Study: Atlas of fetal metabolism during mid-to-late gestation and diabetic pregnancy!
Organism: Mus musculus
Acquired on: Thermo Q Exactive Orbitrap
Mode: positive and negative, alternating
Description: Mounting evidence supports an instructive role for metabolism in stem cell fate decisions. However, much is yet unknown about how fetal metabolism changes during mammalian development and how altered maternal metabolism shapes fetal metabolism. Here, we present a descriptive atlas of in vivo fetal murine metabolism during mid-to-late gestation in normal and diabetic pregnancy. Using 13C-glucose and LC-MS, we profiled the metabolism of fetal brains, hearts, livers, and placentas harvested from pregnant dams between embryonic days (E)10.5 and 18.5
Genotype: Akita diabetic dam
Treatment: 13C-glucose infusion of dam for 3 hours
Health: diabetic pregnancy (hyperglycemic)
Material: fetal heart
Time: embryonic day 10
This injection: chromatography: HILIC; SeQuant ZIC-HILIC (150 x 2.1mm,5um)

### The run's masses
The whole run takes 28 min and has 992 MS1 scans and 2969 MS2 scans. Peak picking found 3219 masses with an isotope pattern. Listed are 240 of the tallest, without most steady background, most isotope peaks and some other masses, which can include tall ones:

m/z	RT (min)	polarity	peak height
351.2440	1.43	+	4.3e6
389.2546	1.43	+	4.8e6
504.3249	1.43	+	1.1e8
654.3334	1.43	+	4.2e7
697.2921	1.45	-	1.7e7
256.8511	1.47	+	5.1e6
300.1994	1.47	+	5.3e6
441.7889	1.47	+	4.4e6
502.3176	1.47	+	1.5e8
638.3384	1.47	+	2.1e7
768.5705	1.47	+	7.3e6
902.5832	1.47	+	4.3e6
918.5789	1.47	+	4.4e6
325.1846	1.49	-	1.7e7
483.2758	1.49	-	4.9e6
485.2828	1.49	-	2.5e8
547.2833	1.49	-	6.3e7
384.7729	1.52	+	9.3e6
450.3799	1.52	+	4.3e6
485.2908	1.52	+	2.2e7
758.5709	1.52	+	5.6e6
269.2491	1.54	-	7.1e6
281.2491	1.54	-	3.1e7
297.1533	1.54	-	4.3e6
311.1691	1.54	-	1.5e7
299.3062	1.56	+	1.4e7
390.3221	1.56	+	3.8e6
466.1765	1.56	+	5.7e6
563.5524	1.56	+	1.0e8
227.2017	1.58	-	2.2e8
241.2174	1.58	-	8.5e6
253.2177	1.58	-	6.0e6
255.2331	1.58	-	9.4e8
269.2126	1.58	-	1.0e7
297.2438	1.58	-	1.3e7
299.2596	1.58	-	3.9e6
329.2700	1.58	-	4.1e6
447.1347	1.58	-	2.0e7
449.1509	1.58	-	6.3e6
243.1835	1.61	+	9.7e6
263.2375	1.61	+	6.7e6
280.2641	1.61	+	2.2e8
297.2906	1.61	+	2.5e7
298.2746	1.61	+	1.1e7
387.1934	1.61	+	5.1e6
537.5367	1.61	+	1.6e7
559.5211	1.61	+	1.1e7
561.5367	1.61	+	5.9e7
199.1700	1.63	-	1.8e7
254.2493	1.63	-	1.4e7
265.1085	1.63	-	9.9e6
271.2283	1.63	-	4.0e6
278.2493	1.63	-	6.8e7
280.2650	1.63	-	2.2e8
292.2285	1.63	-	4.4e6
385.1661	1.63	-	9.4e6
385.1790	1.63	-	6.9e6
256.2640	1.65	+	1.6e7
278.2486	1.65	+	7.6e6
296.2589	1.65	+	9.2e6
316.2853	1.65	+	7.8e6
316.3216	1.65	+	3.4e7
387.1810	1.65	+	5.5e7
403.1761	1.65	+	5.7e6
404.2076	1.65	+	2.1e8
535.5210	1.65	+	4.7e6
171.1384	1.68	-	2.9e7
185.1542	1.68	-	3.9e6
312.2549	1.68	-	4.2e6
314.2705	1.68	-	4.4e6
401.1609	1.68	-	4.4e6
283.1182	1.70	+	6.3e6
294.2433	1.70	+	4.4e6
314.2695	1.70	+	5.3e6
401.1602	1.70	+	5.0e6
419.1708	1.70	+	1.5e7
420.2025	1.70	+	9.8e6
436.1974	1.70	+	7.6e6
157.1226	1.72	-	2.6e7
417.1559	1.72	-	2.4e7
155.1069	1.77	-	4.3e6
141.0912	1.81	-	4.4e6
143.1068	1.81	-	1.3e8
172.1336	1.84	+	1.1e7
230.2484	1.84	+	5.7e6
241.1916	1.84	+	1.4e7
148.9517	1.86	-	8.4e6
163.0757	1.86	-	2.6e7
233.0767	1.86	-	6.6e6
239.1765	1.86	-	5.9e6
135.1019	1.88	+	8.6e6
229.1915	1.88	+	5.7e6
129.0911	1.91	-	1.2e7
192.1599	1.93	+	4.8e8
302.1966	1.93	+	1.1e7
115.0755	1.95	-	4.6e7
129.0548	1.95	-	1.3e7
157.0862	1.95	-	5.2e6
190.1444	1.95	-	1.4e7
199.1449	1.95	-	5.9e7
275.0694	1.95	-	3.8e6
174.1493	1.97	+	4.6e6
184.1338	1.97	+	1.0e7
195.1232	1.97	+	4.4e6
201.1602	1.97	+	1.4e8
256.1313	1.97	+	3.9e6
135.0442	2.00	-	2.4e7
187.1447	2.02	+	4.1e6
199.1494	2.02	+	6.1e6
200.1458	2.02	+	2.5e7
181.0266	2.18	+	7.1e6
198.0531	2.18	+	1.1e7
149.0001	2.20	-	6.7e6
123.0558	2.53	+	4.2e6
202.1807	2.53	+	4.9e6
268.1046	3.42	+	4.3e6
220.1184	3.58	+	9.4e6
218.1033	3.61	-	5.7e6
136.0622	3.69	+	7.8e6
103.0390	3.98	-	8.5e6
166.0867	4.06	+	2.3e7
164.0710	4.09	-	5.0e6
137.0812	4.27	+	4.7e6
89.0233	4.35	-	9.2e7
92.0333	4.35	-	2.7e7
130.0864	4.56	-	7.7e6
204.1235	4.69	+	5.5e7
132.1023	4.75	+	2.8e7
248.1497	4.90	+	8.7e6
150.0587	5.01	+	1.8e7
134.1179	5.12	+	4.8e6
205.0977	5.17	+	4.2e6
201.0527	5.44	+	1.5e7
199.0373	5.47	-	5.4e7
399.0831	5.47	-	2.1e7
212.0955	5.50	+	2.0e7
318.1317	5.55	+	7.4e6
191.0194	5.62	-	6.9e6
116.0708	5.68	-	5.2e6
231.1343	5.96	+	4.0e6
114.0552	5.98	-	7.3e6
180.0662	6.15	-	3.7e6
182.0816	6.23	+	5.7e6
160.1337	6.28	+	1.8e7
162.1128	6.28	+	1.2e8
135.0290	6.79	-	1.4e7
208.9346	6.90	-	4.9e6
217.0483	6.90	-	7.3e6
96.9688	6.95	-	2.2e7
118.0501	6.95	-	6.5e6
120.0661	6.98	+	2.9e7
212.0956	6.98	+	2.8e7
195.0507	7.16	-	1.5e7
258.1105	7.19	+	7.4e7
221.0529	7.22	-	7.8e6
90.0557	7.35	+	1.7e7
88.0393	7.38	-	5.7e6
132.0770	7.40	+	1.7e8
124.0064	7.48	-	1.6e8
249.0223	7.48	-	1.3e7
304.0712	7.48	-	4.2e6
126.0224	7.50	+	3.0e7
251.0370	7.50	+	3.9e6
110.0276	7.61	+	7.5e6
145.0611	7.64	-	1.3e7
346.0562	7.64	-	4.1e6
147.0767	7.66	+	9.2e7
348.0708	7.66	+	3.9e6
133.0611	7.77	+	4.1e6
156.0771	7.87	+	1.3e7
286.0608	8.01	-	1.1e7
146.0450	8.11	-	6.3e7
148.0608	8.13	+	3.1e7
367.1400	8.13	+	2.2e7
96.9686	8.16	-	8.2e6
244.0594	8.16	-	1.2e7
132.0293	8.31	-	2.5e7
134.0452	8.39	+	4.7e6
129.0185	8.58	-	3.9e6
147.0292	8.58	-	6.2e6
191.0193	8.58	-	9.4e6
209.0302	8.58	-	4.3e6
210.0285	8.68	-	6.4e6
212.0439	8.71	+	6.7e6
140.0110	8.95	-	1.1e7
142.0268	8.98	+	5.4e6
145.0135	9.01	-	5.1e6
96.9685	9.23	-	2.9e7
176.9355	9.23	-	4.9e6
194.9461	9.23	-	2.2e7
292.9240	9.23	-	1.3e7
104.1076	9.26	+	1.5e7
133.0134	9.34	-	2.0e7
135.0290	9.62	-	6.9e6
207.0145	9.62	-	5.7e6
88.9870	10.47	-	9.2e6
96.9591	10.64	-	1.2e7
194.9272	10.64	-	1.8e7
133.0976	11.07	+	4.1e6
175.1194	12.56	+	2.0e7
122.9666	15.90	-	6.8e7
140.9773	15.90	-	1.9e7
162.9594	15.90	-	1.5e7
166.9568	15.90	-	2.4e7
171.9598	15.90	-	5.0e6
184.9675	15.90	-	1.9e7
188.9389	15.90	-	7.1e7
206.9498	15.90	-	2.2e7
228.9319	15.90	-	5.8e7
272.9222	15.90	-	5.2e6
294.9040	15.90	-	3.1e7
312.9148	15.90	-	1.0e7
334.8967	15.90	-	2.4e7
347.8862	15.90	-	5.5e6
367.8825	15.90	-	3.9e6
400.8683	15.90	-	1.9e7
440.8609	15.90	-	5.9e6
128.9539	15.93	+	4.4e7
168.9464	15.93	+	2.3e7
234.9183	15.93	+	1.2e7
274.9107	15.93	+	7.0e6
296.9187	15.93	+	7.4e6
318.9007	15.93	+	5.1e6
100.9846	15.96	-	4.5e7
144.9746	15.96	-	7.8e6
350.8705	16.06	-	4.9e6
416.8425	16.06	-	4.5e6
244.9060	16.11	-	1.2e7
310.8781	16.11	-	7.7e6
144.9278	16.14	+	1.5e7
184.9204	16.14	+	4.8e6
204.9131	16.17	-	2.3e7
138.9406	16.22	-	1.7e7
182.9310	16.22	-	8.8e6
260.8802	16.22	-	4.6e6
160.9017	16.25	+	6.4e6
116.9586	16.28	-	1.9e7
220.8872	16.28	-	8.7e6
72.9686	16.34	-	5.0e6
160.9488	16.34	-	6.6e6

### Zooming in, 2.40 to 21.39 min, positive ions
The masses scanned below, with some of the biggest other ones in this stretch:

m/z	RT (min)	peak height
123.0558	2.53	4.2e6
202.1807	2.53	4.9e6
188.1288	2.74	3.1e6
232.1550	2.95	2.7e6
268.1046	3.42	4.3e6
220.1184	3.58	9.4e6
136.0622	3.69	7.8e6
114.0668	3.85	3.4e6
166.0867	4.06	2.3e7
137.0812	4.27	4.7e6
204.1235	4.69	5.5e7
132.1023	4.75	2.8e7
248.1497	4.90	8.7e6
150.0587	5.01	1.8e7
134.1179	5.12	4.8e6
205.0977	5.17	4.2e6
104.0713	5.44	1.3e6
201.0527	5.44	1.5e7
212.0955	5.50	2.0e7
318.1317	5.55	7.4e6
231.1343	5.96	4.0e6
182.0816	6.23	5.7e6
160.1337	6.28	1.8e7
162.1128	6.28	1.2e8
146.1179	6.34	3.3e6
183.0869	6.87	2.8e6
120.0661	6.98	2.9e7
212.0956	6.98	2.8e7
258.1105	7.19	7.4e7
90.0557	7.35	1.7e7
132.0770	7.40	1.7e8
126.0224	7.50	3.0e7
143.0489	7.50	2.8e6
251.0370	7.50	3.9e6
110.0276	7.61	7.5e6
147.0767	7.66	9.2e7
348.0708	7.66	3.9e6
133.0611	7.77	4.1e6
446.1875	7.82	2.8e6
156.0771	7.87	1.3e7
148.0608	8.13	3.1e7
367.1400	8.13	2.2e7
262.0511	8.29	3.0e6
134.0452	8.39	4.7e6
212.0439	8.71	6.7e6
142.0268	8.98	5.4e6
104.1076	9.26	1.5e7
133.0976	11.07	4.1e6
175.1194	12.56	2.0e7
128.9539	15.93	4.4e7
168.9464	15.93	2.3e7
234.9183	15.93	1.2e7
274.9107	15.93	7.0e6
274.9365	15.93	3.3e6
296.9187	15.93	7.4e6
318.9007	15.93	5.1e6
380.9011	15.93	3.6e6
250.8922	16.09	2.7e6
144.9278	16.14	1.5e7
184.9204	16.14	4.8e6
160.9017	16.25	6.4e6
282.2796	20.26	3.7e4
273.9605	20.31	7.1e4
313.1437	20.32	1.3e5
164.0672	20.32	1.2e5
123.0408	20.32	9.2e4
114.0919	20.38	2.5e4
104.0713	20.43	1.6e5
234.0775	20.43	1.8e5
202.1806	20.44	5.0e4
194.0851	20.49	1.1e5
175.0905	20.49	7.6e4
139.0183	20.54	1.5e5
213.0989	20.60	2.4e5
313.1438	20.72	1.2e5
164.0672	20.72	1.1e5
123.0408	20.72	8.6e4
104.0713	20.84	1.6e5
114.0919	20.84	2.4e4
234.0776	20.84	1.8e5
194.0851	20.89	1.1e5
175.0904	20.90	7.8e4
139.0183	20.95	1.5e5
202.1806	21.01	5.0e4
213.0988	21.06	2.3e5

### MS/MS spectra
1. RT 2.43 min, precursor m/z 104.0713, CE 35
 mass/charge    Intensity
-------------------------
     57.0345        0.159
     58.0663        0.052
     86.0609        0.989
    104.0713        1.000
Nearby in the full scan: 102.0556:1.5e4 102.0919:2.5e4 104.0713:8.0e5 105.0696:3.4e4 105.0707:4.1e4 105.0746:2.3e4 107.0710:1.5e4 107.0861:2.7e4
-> [M+H]+ of C4H9NO2; a weak lead is 3-aminoisobutanoic acid, CC(CN)C(=O)O or something close to it. (p = 0.70).
Ranked candidates for C4H9NO2 [M+H]+:
40% 3-aminoisobutanoic acid, CC(CN)C(=O)O
60% not listed
Fragment ions:
57.0345 C3H5O+
58.0663 C3H8N+
86.0609 C4H8NO+
104.0713 precursor

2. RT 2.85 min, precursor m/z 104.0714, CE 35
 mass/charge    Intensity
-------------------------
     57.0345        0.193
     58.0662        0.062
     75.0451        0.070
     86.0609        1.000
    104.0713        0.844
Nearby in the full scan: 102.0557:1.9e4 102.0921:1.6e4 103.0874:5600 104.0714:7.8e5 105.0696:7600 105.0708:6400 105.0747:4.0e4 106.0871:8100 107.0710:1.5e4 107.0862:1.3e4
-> [M+H]+ of C4H9NO2; a weak lead is 3-aminoisobutanoic acid, CC(CN)C(=O)O or something close to it. (p = 0.70).
Ranked candidates for C4H9NO2 [M+H]+:
40% 3-aminoisobutanoic acid, CC(CN)C(=O)O
60% not listed
Fragment ions:
57.0345 C3H5O+
58.0662 C3H8N+
75.0451 C3H7O2+
86.0609 C4H8NO+
104.0713 precursor

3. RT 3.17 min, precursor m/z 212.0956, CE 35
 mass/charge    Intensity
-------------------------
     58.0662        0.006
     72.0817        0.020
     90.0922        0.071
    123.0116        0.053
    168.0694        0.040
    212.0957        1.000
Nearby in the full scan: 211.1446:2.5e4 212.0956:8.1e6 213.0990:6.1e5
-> Composition C7H18NO4S+; not identified further. (p = 1.00). Class: Organic sulfonic acids and derivatives.
Fragment ions:
58.0662 C3H8N+
72.0817 C4H10N+
90.0922 C4H12NO+
123.0116 C3H7O3S+
168.0694 C5H14NO3S+
212.0957 precursor

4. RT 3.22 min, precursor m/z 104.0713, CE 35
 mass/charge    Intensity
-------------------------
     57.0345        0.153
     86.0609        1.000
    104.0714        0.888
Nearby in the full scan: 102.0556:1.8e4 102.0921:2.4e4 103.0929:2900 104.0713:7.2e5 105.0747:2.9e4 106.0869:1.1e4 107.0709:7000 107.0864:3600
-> [M+H]+ of C4H9NO2; a weak lead is 3-aminoisobutanoic acid, CC(CN)C(=O)O or something close to it. (p = 0.70).
Ranked candidates for C4H9NO2 [M+H]+:
40% 3-aminoisobutanoic acid, CC(CN)C(=O)O
60% not listed
Fragment ions:
57.0345 C3H5O+
86.0609 C4H8NO+
104.0714 precursor

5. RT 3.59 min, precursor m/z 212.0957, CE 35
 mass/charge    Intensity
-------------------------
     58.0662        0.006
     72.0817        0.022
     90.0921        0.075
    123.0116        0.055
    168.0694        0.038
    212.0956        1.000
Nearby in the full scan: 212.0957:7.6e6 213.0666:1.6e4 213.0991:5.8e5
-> Composition C7H18NO4S+; not identified further. (p = 1.00).
Fragment ions:
58.0662 C3H8N+
72.0817 C4H10N+
90.0921 C4H12NO+
123.0116 C3H7O3S+
168.0694 C5H14NO3S+
212.0956 precursor

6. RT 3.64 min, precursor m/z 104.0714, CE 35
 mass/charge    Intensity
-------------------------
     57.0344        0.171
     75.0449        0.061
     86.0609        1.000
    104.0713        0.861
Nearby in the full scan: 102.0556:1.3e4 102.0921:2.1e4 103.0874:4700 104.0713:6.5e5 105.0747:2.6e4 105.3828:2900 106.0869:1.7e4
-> [M+H]+ of C4H9NO2; a weak lead is 3-aminoisobutanoic acid, CC(CN)C(=O)O or something close to it. (p = 0.70).
Ranked candidates for C4H9NO2 [M+H]+:
40% 3-aminoisobutanoic acid, CC(CN)C(=O)O
60% not listed
Fragment ions:
57.0344 C3H5O+
75.0449 C3H7O2+
86.0609 C4H8NO+
104.0713 precursor

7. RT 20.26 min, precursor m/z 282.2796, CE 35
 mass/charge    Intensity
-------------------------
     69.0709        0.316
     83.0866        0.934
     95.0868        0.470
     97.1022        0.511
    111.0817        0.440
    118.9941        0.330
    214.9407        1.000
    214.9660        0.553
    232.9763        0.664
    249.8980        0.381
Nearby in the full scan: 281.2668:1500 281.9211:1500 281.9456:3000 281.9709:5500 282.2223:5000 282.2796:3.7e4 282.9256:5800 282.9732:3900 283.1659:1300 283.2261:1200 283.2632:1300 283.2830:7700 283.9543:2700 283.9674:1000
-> Best ion formula, uncertain: C18H36NO+.

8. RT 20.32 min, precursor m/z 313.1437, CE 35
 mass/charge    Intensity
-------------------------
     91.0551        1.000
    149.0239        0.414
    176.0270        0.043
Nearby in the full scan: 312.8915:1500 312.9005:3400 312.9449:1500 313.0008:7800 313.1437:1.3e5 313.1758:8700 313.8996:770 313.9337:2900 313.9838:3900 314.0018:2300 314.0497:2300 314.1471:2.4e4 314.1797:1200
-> Likely Benzyl butyl phthalate, CCCCOC(=O)c1ccccc1C(=O)OCc1ccccc1 or a close isomer (C19H20O4, [M+H]+). (p = 0.86). Class: Benzene and substituted derivatives.
Fragment ions:
91.0551 C7H7+
149.0239 C8H5O3+

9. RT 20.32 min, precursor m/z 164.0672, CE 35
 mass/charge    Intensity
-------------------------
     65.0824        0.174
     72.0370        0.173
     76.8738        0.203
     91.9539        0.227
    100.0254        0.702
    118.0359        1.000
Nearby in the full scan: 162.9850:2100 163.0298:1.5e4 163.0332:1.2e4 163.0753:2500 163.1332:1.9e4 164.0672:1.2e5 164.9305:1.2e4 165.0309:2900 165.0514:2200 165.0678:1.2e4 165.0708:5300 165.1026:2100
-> Probably not a sample metabolite as such: magnesium adduct ion, MgC6H10N3O+. A better scan would help confirm this. (p = 0.86)

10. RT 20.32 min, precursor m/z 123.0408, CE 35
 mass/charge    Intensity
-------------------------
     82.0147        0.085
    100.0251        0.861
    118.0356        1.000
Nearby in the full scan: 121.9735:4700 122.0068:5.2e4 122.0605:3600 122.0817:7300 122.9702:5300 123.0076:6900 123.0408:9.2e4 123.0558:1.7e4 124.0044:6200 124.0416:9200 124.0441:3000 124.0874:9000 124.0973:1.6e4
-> Probably not a sample metabolite as such: magnesium adduct ion, MgC4H7N2O+. (p = 0.90)

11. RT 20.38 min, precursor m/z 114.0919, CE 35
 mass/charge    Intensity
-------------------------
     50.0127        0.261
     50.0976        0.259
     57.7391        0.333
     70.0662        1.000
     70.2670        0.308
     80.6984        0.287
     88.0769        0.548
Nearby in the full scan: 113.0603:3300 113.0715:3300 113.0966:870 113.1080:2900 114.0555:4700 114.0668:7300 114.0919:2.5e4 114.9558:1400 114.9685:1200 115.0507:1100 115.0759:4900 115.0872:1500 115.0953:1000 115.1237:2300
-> Composition C6H12NO+; not identified further. (p = 0.94).
Ranked candidates for C6H11NO [M+H]+:
14% 2,4,5-trimethyl-2,5-dihydro-1,3-oxazole, CC1=NC(C)OC1C
86% not listed
Fragment ions:
70.0662 C4H8N+
88.0769 C4H10NO+

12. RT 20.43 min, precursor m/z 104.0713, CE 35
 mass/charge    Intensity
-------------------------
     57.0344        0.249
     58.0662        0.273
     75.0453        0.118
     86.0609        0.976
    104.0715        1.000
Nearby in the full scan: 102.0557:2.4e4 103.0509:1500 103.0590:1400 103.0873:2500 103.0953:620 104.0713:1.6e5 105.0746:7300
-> [M+H]+ of C4H9NO2; best candidate, uncertain: 3-aminoisobutanoic acid, CC(CN)C(=O)O. (p = 0.62).
Ranked candidates for C4H9NO2 [M+H]+:
62% 3-aminoisobutanoic acid, CC(CN)C(=O)O
38% not listed
Fragment ions:
57.0344 C3H5O+
58.0662 C3H8N+
75.0453 C3H7O2+
86.0609 C4H8NO+
104.0715 precursor

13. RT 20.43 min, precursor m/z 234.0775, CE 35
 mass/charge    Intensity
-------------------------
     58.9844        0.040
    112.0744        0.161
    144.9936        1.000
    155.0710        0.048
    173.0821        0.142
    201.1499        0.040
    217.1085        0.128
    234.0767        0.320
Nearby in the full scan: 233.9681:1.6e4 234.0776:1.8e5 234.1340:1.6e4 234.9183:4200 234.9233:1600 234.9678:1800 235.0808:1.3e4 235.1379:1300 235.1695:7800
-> [M+Na]+ of C7H17NO4S; best candidate, uncertain: C[N+](C)(CCO)CCCS(=O)(=O)[O-]. (p = 0.59).
Ranked candidates for C7H17NO4S [M+Na]+:
59% C[N+](C)(CCO)CCCS(=O)(=O)[O-]
41% not listed
Fragment ions:
112.0744 C4H11NNaO+
144.9936 C3H6NaO3S+
234.0767 precursor

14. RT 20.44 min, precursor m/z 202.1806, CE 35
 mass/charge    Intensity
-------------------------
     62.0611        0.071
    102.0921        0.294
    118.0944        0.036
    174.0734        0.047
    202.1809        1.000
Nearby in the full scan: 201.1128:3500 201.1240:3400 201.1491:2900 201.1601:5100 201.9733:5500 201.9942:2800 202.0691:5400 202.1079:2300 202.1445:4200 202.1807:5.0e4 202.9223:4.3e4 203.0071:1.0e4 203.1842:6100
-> [M+H]+ of C11H23NO2, probably 4-Hydroxy-1-(2-hydroxyethyl)-2,2,6,6-tetramethylpiperidine, CC1(C)CC(O)CC(C)(C)N1CCO. (p = 0.77) The spectrum may be mixed.
Ranked candidates for C11H23NO2 [M+H]+:
77% 4-Hydroxy-1-(2-hydroxyethyl)-2,2,6,6-tetramethylpiperidine, CC1(C)CC(O)CC(C)(C)N1CCO
23% not listed
Fragment ions:
62.0611 C2H8NO+
102.0921 C5H12NO+
202.1809 precursor

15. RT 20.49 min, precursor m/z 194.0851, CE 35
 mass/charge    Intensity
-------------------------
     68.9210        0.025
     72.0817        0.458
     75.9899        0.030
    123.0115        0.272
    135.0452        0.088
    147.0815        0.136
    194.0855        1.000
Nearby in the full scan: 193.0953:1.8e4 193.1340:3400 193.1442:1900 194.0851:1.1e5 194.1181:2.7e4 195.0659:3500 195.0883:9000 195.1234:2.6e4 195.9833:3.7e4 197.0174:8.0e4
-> Best ion formula, uncertain: C7H16NO3S+. (p = 0.77).
Fragment ions:
72.0817 C4H10N+
123.0115 C3H7O3S+
194.0855 precursor

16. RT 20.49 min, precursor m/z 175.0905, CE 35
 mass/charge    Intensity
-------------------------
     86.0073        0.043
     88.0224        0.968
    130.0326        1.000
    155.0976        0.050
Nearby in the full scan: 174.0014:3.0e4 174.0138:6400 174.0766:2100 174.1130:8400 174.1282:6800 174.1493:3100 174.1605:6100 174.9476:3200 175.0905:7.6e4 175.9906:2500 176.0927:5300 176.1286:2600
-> [M+H]+ of C7H14N2OS; best candidate, uncertain: N,N-dimethylmorpholine-4-carbothioamide, CN(C)C(=S)N1CCOCC1. (p = 0.59).
Ranked candidates for C7H14N2OS [M+H]+:
59% N,N-dimethylmorpholine-4-carbothioamide, CN(C)C(=S)N1CCOCC1
41% not listed
Fragment ions:
86.0073 C3H4NS+
88.0224 C3H6NS+
130.0326 C5H8NOS+

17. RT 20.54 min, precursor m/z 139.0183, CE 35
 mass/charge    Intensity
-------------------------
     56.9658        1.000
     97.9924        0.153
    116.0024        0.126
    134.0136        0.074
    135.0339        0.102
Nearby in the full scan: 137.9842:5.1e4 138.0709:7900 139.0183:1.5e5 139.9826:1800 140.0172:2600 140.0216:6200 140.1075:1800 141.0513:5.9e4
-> Probably not a sample metabolite as such: calcium adduct ion, CaC4H7N2O+. A better scan would help confirm this. (p = 0.90)

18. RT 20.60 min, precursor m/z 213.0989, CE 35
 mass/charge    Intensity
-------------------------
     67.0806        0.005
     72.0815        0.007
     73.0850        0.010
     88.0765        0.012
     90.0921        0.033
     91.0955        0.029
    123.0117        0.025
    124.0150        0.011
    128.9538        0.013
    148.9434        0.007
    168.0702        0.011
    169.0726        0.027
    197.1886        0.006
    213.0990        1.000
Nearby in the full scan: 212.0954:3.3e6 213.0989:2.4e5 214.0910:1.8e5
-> Composition C7H18NO4S+; not identified further. What was isolated is the M+1 isotope of that ion.

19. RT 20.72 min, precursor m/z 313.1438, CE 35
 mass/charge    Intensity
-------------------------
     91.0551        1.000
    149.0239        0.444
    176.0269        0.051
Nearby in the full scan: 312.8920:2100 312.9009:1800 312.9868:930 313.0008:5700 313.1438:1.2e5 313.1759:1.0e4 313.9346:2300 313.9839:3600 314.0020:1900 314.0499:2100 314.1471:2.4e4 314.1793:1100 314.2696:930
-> Likely Benzyl butyl phthalate, CCCCOC(=O)c1ccccc1C(=O)OCc1ccccc1 or a close isomer (C19H20O4, [M+H]+). (p = 0.86).
Fragment ions:
91.0551 C7H7+
149.0239 C8H5O3+

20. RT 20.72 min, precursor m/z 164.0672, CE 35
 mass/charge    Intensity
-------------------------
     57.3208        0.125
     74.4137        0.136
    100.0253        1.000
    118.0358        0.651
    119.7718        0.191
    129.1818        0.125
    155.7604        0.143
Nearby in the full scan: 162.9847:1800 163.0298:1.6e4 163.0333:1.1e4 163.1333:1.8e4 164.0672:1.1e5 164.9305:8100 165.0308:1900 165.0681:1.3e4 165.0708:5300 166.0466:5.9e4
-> Probably not a sample metabolite as such: magnesium adduct ion, MgC6H10N3O+. A better scan would help confirm this. (p = 0.86)

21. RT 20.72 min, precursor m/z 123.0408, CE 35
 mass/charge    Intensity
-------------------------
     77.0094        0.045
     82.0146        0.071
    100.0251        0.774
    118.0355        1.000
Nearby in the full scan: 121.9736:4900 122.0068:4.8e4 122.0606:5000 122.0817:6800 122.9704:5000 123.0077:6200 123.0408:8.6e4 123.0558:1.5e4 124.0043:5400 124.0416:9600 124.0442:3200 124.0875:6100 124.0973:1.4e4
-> Probably not a sample metabolite as such: magnesium adduct ion, MgC4H7N2O+. (p = 0.90)

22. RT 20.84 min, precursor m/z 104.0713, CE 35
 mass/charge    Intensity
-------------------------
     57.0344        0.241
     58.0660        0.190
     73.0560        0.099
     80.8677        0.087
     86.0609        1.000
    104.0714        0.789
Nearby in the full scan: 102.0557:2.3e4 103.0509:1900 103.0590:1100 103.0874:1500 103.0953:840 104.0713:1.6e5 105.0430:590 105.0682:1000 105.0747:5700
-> [M+H]+ of C4H9NO2; best candidate, uncertain: 3-aminoisobutanoic acid, CC(CN)C(=O)O. (p = 0.62).
Ranked candidates for C4H9NO2 [M+H]+:
62% 3-aminoisobutanoic acid, CC(CN)C(=O)O
38% not listed
Fragment ions:
57.0344 C3H5O+
58.0660 C3H8N+
86.0609 C4H8NO+
104.0714 precursor

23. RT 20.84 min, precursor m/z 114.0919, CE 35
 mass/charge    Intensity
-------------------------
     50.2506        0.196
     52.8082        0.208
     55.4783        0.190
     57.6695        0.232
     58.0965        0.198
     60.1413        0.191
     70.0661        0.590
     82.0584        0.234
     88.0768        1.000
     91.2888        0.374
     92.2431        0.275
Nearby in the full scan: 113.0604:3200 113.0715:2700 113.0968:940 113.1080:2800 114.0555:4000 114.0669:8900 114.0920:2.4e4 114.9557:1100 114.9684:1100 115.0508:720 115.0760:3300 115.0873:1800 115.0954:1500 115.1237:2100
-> Composition C6H12NO+; not identified further. Much of the strong signal is not assigned to this ion.

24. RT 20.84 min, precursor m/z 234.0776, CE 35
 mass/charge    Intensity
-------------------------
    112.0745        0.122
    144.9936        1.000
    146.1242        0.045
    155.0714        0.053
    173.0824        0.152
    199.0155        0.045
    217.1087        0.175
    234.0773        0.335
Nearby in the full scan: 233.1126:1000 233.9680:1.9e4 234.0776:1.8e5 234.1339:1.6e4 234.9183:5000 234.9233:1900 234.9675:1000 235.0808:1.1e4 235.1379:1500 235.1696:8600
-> [M+Na]+ of C7H17NO4S; best candidate, uncertain: C[N+](C)(CCO)CCCS(=O)(=O)[O-]. (p = 0.59).
Ranked candidates for C7H17NO4S [M+Na]+:
59% C[N+](C)(CCO)CCCS(=O)(=O)[O-]
41% not listed
Fragment ions:
112.0745 C4H11NNaO+
144.9936 C3H6NaO3S+
234.0773 precursor

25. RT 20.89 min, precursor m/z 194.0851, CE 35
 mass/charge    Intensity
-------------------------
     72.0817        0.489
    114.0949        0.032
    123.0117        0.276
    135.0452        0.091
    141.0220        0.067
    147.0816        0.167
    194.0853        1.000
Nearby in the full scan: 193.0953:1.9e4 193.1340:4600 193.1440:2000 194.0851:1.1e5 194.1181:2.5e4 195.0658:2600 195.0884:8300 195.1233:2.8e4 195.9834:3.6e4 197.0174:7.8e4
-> Best ion formula, uncertain: C7H16NO3S+. (p = 0.77).
Fragment ions:
72.0817 C4H10N+
123.0117 C3H7O3S+
194.0853 precursor

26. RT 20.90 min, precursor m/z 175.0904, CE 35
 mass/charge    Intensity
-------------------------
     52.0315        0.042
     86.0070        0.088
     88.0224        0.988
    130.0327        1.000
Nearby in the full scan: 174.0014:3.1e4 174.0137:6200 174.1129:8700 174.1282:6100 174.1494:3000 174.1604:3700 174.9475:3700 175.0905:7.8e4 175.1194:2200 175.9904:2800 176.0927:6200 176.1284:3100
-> [M+H]+ of C7H14N2OS; best candidate, uncertain: N,N-dimethylmorpholine-4-carbothioamide, CN(C)C(=S)N1CCOCC1. (p = 0.59).
Ranked candidates for C7H14N2OS [M+H]+:
59% N,N-dimethylmorpholine-4-carbothioamide, CN(C)C(=S)N1CCOCC1
41% not listed
Fragment ions:
86.0070 C3H4NS+
88.0224 C3H6NS+
130.0327 C5H8NOS+

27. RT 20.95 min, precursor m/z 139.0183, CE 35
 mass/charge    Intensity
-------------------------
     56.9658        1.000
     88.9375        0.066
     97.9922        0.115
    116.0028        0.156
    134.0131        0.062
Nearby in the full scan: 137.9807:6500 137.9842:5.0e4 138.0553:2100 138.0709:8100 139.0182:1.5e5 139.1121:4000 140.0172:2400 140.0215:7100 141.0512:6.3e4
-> Probably not a sample metabolite as such: calcium adduct ion, CaC4H7N2O+. A better scan would help confirm this. (p = 0.90)

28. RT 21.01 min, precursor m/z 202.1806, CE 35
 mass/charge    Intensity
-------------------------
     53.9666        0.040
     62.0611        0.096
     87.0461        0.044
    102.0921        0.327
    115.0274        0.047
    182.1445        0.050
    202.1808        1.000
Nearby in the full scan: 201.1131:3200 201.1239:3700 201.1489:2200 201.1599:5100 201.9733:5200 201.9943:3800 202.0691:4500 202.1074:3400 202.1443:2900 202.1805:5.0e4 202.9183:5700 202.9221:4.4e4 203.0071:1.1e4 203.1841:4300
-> [M+H]+ of C11H23NO2, probably 4-Hydroxy-1-(2-hydroxyethyl)-2,2,6,6-tetramethylpiperidine, CC1(C)CC(O)CC(C)(C)N1CCO. (p = 0.75) The spectrum may be mixed.
Ranked candidates for C11H23NO2 [M+H]+:
75% 4-Hydroxy-1-(2-hydroxyethyl)-2,2,6,6-tetramethylpiperidine, CC1(C)CC(O)CC(C)(C)N1CCO
25% not listed
Fragment ions:
62.0611 C2H8NO+
102.0921 C5H12NO+
202.1808 precursor

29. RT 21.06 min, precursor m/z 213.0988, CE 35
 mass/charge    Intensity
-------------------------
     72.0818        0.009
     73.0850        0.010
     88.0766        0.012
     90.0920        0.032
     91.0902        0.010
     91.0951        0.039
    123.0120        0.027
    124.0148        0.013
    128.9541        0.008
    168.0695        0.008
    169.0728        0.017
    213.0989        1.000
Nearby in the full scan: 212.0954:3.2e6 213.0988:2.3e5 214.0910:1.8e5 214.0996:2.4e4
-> Composition C7H18NO4S+; not identified further. What was isolated is the M+1 isotope of that ion.

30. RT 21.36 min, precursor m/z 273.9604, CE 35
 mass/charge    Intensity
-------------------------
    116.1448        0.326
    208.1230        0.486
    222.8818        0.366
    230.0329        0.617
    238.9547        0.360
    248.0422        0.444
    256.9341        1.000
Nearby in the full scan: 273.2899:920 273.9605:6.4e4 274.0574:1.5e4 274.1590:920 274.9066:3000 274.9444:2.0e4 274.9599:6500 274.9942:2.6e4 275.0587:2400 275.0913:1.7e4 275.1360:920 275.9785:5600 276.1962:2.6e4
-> Best ion formula, uncertain: C12H4Cl2FNNa+. A better scan would help confirm this. Much of the strong signal is not assigned to this ion.

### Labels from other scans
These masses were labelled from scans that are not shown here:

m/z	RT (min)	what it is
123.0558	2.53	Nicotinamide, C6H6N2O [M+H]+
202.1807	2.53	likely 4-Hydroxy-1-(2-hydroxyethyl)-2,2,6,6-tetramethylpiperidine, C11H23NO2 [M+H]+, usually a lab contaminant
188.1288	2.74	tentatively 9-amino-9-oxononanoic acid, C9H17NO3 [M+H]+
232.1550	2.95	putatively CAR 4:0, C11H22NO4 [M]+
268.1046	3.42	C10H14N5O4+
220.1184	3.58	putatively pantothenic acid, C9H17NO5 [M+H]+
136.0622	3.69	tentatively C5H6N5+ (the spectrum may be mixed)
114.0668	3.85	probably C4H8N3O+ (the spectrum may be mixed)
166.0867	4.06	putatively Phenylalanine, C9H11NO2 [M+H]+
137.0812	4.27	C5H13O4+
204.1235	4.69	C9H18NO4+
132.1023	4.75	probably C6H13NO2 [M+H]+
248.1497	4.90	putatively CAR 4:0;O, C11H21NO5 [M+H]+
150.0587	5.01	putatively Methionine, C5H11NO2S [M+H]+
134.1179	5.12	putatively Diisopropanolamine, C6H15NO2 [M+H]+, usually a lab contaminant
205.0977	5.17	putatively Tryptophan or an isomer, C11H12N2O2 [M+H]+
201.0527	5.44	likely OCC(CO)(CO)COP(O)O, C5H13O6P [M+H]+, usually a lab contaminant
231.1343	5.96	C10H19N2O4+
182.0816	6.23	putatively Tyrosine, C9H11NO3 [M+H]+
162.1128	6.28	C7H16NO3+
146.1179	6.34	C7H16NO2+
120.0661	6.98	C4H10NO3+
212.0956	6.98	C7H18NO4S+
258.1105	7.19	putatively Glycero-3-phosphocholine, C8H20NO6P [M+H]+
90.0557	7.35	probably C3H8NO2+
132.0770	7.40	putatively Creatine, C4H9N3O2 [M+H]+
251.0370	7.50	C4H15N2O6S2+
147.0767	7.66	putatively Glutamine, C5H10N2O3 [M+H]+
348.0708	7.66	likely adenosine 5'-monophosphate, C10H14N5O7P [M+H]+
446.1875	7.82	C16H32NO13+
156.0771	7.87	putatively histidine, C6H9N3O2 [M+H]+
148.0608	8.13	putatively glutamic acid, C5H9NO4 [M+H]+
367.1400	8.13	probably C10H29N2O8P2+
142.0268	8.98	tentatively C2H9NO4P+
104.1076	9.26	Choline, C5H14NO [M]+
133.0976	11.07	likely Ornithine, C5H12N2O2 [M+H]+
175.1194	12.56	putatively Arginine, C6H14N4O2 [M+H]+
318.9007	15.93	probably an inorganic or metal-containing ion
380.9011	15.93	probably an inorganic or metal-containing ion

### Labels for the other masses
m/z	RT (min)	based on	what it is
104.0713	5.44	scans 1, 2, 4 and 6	tentatively 3-aminoisobutanoic acid or an isomer, C4H9NO2 [M+H]+
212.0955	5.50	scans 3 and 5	C7H18NO4S+
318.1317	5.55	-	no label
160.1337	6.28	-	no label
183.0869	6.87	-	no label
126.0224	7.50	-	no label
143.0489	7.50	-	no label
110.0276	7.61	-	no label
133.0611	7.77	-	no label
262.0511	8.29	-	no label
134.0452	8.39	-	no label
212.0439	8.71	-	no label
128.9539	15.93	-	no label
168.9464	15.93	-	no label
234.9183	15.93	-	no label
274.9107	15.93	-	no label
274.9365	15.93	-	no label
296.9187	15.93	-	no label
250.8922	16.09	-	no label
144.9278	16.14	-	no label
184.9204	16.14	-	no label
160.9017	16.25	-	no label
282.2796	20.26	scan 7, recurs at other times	tentatively C18H36NO+ (perhaps background, or a peak's tail)
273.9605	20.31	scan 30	tentatively C12H4Cl2FNNa+ (the spectrum may be mixed)
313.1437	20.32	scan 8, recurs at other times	likely Benzyl butyl phthalate or an isomer, C19H20O4 [M+H]+, usually a lab contaminant (perhaps background, or a peak's tail)
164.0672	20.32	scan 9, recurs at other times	probably a magnesium adduct ion (perhaps background, or a peak's tail)
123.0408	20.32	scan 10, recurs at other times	probably a magnesium adduct ion (perhaps background, or a peak's tail)
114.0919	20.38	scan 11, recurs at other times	C6H12NO+ (perhaps background, or a peak's tail)
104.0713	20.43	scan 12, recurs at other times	tentatively 3-aminoisobutanoic acid, C4H9NO2 [M+H]+ (perhaps background, or a peak's tail)
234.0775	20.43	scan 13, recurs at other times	tentatively C[N+](C)(CCO)CCCS(=O)(=O)[O-], C7H17NO4S [M+Na]+, usually a lab contaminant (perhaps background, or a peak's tail)
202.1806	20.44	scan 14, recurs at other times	likely 4-Hydroxy-1-(2-hydroxyethyl)-2,2,6,6-tetramethylpiperidine, C11H23NO2 [M+H]+ (the spectrum may be mixed), usually a lab contaminant (perhaps background, or a peak's tail)
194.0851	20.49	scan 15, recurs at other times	tentatively C7H16NO3S+ (perhaps background, or a peak's tail)
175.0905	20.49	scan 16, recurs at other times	tentatively N,N-dimethylmorpholine-4-carbothioamide, C7H14N2OS [M+H]+ (perhaps background, or a peak's tail)
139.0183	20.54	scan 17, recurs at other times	probably a calcium adduct ion (perhaps background, or a peak's tail)
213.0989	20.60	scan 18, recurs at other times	perhaps an isotope peak of C7H18NO4S+ (perhaps background, or a peak's tail)
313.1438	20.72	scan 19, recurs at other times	likely Benzyl butyl phthalate or an isomer, C19H20O4 [M+H]+, usually a lab contaminant (perhaps background, or a peak's tail)
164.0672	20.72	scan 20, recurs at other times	probably a magnesium adduct ion (perhaps background, or a peak's tail)
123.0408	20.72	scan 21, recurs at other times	probably a magnesium adduct ion (perhaps background, or a peak's tail)
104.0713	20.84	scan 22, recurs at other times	tentatively 3-aminoisobutanoic acid, C4H9NO2 [M+H]+ (perhaps background, or a peak's tail)
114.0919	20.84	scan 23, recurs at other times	probably C6H12NO+ (the spectrum may be mixed) (perhaps background, or a peak's tail)
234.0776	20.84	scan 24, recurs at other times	tentatively C[N+](C)(CCO)CCCS(=O)(=O)[O-], C7H17NO4S [M+Na]+, usually a lab contaminant (perhaps background, or a peak's tail)
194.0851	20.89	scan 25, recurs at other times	tentatively C7H16NO3S+ (perhaps background, or a peak's tail)
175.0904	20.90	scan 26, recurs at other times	tentatively N,N-dimethylmorpholine-4-carbothioamide, C7H14N2OS [M+H]+ (perhaps background, or a peak's tail)
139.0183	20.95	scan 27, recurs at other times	probably a calcium adduct ion (perhaps background, or a peak's tail)
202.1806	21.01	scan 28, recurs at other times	likely 4-Hydroxy-1-(2-hydroxyethyl)-2,2,6,6-tetramethylpiperidine, C11H23NO2 [M+H]+ (the spectrum may be mixed), usually a lab contaminant (perhaps background, or a peak's tail)
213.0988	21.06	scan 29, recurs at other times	perhaps an isotope peak of C7H18NO4S+ (perhaps background, or a peak's tail)